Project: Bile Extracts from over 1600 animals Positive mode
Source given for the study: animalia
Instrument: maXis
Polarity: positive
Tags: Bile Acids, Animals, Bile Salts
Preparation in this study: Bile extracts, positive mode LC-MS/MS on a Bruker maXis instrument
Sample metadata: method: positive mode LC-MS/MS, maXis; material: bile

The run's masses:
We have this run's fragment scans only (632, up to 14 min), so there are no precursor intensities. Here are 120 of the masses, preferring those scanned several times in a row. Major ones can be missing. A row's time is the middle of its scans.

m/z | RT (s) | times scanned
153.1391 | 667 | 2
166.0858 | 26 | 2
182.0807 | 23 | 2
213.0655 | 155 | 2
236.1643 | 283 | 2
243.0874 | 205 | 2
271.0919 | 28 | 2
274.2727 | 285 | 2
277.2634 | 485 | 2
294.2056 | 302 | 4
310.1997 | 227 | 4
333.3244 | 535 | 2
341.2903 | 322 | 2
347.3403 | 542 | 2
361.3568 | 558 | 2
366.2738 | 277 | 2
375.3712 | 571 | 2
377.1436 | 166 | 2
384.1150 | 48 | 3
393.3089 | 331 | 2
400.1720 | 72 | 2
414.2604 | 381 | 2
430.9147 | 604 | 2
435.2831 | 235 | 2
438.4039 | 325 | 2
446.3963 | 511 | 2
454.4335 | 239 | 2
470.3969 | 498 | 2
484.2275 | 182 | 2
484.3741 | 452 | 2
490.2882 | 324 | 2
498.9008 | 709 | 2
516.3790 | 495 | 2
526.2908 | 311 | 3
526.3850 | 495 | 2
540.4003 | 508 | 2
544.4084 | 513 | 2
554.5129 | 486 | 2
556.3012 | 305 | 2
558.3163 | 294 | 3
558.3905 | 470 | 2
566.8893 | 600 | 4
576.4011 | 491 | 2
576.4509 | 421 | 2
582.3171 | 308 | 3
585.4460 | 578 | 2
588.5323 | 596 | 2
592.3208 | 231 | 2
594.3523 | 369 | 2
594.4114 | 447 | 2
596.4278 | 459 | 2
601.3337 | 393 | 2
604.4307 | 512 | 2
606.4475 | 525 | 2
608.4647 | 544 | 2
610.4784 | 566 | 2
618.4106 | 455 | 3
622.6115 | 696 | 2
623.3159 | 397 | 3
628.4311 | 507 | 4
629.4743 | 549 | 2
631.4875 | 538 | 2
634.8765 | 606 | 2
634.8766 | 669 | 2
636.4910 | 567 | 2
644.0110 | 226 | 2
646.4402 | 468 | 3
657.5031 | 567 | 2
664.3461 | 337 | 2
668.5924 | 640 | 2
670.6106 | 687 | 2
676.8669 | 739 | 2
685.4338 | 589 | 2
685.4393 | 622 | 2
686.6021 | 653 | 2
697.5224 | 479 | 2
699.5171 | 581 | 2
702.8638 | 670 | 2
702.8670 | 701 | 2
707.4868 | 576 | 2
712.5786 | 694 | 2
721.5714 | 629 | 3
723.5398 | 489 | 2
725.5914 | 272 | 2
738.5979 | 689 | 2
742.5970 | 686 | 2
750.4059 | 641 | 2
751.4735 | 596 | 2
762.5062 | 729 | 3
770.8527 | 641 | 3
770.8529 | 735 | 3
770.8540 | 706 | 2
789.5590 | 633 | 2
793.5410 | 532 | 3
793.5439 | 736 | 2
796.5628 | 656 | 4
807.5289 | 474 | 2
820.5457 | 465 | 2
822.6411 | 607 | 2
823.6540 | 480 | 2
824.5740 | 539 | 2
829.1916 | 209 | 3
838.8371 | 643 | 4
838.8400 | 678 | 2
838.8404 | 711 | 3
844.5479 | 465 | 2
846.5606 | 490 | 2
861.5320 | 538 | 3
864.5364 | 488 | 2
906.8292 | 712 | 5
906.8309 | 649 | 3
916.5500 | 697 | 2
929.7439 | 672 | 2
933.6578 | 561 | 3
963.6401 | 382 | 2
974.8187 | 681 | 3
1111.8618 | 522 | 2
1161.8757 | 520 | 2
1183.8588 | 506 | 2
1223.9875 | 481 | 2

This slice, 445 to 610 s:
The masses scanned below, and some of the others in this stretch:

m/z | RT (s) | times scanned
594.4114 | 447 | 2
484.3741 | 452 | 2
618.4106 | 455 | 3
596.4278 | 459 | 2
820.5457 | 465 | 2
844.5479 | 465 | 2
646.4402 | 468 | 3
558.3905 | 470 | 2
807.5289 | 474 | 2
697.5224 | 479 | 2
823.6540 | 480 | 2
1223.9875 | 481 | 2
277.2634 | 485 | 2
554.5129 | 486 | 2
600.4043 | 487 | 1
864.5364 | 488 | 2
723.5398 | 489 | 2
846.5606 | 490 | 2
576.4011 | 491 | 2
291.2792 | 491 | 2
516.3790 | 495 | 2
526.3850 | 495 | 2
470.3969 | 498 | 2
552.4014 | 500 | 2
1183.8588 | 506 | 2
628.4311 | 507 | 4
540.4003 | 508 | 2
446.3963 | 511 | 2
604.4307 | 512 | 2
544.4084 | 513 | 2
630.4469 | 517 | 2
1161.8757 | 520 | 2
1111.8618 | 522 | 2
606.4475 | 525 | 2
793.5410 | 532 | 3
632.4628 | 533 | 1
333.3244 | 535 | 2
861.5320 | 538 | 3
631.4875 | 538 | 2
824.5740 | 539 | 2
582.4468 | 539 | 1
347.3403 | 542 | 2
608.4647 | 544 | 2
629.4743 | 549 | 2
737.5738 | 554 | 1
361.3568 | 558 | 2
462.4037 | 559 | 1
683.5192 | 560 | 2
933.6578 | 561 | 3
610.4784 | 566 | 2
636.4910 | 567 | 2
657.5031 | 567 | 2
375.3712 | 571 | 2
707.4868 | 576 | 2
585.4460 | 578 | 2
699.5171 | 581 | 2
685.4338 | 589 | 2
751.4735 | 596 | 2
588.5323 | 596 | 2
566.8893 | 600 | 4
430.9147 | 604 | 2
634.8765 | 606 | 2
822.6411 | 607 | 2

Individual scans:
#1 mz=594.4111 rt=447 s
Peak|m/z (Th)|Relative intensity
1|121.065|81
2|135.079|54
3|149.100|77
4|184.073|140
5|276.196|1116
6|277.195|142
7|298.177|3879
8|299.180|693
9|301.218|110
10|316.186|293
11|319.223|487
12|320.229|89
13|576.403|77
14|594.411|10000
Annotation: Formula candidates: C32H56N3O7+ 0.22.

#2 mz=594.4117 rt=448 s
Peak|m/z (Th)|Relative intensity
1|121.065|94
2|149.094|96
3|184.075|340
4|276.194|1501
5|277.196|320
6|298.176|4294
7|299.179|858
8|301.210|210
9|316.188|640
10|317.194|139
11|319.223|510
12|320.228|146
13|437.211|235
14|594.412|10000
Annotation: Formula candidates: C32H56N3O7+ 0.16.

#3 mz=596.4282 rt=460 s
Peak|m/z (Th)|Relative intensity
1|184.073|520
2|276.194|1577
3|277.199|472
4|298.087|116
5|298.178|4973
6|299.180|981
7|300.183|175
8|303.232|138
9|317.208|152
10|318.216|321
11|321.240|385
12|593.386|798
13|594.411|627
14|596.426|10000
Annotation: Formula candidates: C37H58NO5+ 0.38.

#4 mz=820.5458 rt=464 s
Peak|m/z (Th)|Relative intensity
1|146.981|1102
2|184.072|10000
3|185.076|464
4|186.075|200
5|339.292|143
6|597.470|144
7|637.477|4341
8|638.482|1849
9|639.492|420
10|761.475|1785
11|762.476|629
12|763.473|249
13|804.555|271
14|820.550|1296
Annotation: Ion formula C44H80NNaO9P+; adduct and structure open. (p = 0.94).
Assigned peaks: 146.981 C2H5NaO4P+ | 761.475 C41H71NaO9P+ (C3H9N lost) | 820.550 C44H80NNaO9P+ precursor

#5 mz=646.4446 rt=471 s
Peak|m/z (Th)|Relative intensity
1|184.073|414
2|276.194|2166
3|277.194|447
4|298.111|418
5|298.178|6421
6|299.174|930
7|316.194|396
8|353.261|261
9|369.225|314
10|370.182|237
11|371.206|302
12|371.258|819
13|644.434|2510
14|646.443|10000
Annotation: Tentative composition C35H65ClNO7+. This ion alone may not settle the call. (p = 0.54).
Assigned peaks: 353.261 C22H38ClO+ | 369.225 C20H33O6+ | 371.206 C19H31O7+ | 646.443 C35H65ClNO7+ precursor

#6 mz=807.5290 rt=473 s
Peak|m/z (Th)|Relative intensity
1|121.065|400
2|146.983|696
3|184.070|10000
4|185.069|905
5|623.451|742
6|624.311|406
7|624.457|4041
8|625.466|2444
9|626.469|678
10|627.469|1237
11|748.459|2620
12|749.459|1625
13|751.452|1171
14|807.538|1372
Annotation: Mass differences fit C3H9N to 748.459, C6H12O6 to 627.469.

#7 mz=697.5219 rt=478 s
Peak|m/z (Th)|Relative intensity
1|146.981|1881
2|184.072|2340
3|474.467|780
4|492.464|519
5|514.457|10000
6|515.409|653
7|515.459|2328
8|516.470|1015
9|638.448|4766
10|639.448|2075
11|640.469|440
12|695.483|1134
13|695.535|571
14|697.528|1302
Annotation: Ion C37H75N2NaO6P+, likely [M+Na]+ of C37H75N2O6P; structure open. (p = 0.95).
Assigned peaks: 638.448 C34H66NNaO6P+ (C3H9N lost) | 640.469 C34H68NNaO6P+ (C3H7N lost) | 697.528 C37H75N2NaO6P+ precursor

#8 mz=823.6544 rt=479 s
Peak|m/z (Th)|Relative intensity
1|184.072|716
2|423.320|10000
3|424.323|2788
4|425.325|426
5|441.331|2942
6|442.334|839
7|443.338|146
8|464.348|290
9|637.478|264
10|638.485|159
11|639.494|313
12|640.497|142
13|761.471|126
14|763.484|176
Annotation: Ion formula C54H88NaO4+; adduct and structure open. (p = 0.94). Class: Steroids and steroid derivatives.
Assigned peaks: 423.320 C27H44NaO2+ | 441.331 C27H46NaO3+

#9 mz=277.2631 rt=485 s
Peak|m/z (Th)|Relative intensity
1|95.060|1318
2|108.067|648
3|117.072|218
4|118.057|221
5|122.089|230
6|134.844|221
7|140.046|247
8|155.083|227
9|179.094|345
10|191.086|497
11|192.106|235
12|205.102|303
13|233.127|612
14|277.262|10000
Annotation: Tentative composition C18H33N2+. A better scan would help confirm this.

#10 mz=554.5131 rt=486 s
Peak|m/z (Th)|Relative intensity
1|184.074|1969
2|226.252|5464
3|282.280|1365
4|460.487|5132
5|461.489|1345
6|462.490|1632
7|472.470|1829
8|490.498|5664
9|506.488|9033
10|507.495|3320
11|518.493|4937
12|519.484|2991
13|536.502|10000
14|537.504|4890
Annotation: Ion C34H68NO4+, likely [M+H]+ of C34H67NO4; structure open. (p = 0.94). Class: Sphingolipids.
Assigned peaks: 226.252 C15H32N+ | 282.280 C18H36NO+ | 460.487 C32H62N+ (C2H6O4 lost) | 472.470 C29H62NO3+ (C5H6O lost) | 490.498 C33H64NO+ (CH2O2 + H2O lost) | 518.493 C34H64NO2+ (2 H2O lost) | 536.502 C34H66NO3+ (H2O lost)

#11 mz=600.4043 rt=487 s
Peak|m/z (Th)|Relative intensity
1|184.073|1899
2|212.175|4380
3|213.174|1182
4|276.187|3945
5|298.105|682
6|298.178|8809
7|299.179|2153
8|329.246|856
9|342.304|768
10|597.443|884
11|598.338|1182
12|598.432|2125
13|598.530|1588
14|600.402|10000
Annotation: No annotation.

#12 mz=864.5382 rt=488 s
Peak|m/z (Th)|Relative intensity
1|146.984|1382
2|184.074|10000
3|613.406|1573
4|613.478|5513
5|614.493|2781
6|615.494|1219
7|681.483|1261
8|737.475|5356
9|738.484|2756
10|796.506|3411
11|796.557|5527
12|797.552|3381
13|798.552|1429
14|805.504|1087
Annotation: Tentative composition C45H80NNaO11P+. This ion alone may not settle the call. (p = 0.60).
Assigned peaks: 146.984 C4H4O4P+

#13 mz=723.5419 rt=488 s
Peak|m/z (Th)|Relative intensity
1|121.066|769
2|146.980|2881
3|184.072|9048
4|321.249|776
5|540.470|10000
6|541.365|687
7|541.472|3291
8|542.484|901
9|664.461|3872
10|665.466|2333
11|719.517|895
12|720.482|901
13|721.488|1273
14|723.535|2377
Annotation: Ion formula C39H77N2NaO6P+; adduct and structure open. (p = 0.99). Class: Sphingolipids.
Assigned peaks: 321.249 C17H34N2NaO2+ | 665.466 C35H67N2NaO6P+ (C4H10 lost) | 723.535 C39H77N2NaO6P+ precursor

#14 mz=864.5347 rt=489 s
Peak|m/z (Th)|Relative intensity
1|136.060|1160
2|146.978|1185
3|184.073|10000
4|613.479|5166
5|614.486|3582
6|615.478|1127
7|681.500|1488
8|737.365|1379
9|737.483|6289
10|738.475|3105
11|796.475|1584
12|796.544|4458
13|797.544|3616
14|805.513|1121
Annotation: Tentative composition C45H80NNaO11P+. This ion alone may not settle the call. (p = 0.55).
Assigned peaks: 136.060 C4H10NO4+

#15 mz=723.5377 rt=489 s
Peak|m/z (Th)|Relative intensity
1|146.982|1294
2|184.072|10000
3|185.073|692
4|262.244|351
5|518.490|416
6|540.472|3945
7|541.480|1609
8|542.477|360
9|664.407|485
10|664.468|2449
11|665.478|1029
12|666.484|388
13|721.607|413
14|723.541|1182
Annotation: Ion formula C39H77N2NaO6P+; adduct and structure open. (p = 0.99). Class: Sphingolipids.
Assigned peaks: 146.982 C2H5NaO4P+ | 664.468 C36H68NNaO6P+ (C3H9N lost) | 723.541 C39H77N2NaO6P+ precursor

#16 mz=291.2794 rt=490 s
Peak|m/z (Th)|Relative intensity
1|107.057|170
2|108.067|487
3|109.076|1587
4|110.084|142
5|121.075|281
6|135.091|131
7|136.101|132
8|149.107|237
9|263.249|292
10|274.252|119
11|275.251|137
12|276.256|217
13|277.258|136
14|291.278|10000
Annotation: Ion formula C19H35N2+; adduct and structure open. (p = 0.99).
Assigned peaks: 109.076 C6H9N2+ (C13H26 lost) | 121.075 C7H9N2+ (C12H26 lost) | 135.091 C8H11N2+ (C11H24 lost) | 149.107 C9H13N2+ (C10H22 lost) | 263.249 C17H31N2+ (C2H4 lost) | 274.252 C19H32N+ (NH3 lost) | 291.278 C19H35N2+ precursor

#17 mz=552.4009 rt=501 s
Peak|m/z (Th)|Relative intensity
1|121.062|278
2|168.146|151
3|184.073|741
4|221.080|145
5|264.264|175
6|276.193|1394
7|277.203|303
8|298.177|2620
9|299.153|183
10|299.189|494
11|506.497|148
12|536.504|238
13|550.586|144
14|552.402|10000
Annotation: Tentative composition C28H59NO7P+. (p = 0.52).
Assigned peaks: 221.080 C12H13O4+ | 298.177 C12H29NO5P+ | 552.402 C28H59NO7P+ precursor

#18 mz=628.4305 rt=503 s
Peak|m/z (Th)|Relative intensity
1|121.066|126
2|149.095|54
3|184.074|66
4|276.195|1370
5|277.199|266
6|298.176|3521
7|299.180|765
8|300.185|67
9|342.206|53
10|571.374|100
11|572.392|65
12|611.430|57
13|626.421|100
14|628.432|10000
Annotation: Formula candidates: C32H64NNaO7P+ 0.25.

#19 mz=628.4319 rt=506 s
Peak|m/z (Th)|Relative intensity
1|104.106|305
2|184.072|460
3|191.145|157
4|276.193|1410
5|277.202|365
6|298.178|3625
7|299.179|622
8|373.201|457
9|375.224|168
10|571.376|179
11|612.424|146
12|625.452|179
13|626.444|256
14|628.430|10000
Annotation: Small ions: 104.106 C5H14NO+. Formula candidates: C36H58N3O6+ 0.17.

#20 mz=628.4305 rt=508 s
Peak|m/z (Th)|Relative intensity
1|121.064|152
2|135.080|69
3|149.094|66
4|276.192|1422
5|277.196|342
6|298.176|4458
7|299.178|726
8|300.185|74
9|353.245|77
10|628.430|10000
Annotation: Formula candidates: C32H64NNaO7P+ 0.23.

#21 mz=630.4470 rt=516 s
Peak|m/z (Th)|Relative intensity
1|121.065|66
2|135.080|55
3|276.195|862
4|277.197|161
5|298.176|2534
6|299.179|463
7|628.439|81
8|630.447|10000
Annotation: Formula candidates: C36H60N3O6+ 0.19.

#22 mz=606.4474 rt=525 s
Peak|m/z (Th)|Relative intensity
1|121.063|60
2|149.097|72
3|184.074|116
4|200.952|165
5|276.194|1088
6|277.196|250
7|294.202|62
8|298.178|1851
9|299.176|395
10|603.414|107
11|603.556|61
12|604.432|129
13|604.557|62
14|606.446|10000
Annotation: Formula candidates: C34H60N3O6+ 0.10.

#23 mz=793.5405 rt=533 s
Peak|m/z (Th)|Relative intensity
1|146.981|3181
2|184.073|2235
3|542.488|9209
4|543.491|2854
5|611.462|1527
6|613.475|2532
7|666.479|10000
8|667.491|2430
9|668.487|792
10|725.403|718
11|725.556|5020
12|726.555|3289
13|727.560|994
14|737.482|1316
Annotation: Mass differences fit C4H8 to 737.482, C6H12O6 to 613.475.

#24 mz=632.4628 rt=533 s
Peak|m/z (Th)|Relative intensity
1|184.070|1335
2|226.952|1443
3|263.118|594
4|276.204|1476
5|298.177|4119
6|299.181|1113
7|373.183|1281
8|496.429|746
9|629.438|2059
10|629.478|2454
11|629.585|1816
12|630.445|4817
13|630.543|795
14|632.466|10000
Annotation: Tentative composition C34H67NO7P+.

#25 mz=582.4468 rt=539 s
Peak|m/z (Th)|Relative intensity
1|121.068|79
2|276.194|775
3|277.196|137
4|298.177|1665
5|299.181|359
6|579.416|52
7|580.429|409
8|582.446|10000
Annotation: Ion C35H61NNaO4+, likely [M+Na]+ of C35H61NO4; structure open. (p = 0.93).
Assigned peaks: 298.177 C17H25NNaO2+ | 582.446 C35H61NNaO4+ precursor

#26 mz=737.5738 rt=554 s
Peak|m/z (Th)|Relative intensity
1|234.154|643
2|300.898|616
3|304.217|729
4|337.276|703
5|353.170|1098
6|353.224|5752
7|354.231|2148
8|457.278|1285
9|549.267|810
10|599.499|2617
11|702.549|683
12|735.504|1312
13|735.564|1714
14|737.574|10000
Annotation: No confident match or formula.

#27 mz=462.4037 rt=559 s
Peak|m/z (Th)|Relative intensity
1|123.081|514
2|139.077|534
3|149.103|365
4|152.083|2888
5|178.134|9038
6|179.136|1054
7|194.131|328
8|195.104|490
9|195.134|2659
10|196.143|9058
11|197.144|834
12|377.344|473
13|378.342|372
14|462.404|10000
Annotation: Formula candidates: C28H52N3O2+ 0.23.

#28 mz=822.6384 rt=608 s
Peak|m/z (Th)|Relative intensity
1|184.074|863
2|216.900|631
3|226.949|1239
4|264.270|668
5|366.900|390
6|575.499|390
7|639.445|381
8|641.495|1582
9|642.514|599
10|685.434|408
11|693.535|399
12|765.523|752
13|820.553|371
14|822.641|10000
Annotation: [M+H]+ of PC O-40:5, C48H88NO7P (rule-based lipid annotation).
Assigned peaks: 264.270 C18H34N+ | 641.495 C37H70O6P+ (C11H19NO lost) | 693.535 C45H74O3P+ | 822.641 C48H89NO7P+ precursor

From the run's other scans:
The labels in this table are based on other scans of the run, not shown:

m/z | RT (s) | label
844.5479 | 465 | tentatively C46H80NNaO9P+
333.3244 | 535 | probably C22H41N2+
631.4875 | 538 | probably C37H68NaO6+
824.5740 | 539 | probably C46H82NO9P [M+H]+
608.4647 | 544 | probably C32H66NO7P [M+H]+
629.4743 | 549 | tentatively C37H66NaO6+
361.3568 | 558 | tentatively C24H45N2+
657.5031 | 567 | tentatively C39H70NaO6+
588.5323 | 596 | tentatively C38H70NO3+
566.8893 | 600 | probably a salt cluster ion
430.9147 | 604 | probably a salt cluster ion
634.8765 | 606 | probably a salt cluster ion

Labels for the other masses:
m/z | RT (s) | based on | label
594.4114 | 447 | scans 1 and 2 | not assigned
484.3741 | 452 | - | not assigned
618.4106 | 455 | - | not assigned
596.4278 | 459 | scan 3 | not assigned
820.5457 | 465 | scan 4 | C44H80NNaO9P+
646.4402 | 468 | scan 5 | tentatively C35H65ClNO7+
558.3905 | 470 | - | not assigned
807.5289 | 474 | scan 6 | not assigned
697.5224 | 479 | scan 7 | probably C37H75N2O6P [M+Na]+
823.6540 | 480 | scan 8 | C54H88NaO4+
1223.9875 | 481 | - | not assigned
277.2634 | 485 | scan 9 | tentatively C18H33N2+
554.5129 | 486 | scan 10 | probably C34H67NO4 [M+H]+
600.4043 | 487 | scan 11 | not assigned
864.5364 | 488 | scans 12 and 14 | tentatively C45H80NNaO11P+
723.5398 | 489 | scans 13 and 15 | C39H77N2NaO6P+
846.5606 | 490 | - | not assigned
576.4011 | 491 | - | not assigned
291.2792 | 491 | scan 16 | C19H35N2+
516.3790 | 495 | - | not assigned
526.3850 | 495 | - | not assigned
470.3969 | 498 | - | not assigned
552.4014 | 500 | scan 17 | tentatively C28H59NO7P+
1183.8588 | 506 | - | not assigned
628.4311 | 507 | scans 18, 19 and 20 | not assigned
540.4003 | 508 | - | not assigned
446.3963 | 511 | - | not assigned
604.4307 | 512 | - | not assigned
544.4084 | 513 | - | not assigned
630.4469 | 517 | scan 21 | not assigned
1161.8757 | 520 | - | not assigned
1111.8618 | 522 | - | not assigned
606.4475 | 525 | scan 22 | not assigned
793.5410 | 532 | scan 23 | not assigned
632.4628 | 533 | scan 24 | tentatively C34H67NO7P+
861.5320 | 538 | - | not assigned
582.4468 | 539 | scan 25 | probably C35H61NO4 [M+Na]+
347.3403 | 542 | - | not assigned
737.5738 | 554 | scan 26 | not assigned
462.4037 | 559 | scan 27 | not assigned
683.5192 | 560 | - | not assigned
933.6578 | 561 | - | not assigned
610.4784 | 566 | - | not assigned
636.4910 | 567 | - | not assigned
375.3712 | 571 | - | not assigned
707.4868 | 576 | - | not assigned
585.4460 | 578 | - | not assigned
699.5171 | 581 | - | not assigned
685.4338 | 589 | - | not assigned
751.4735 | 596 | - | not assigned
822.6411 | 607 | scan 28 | PC O-40:5, C48H88NO7P [M+H]+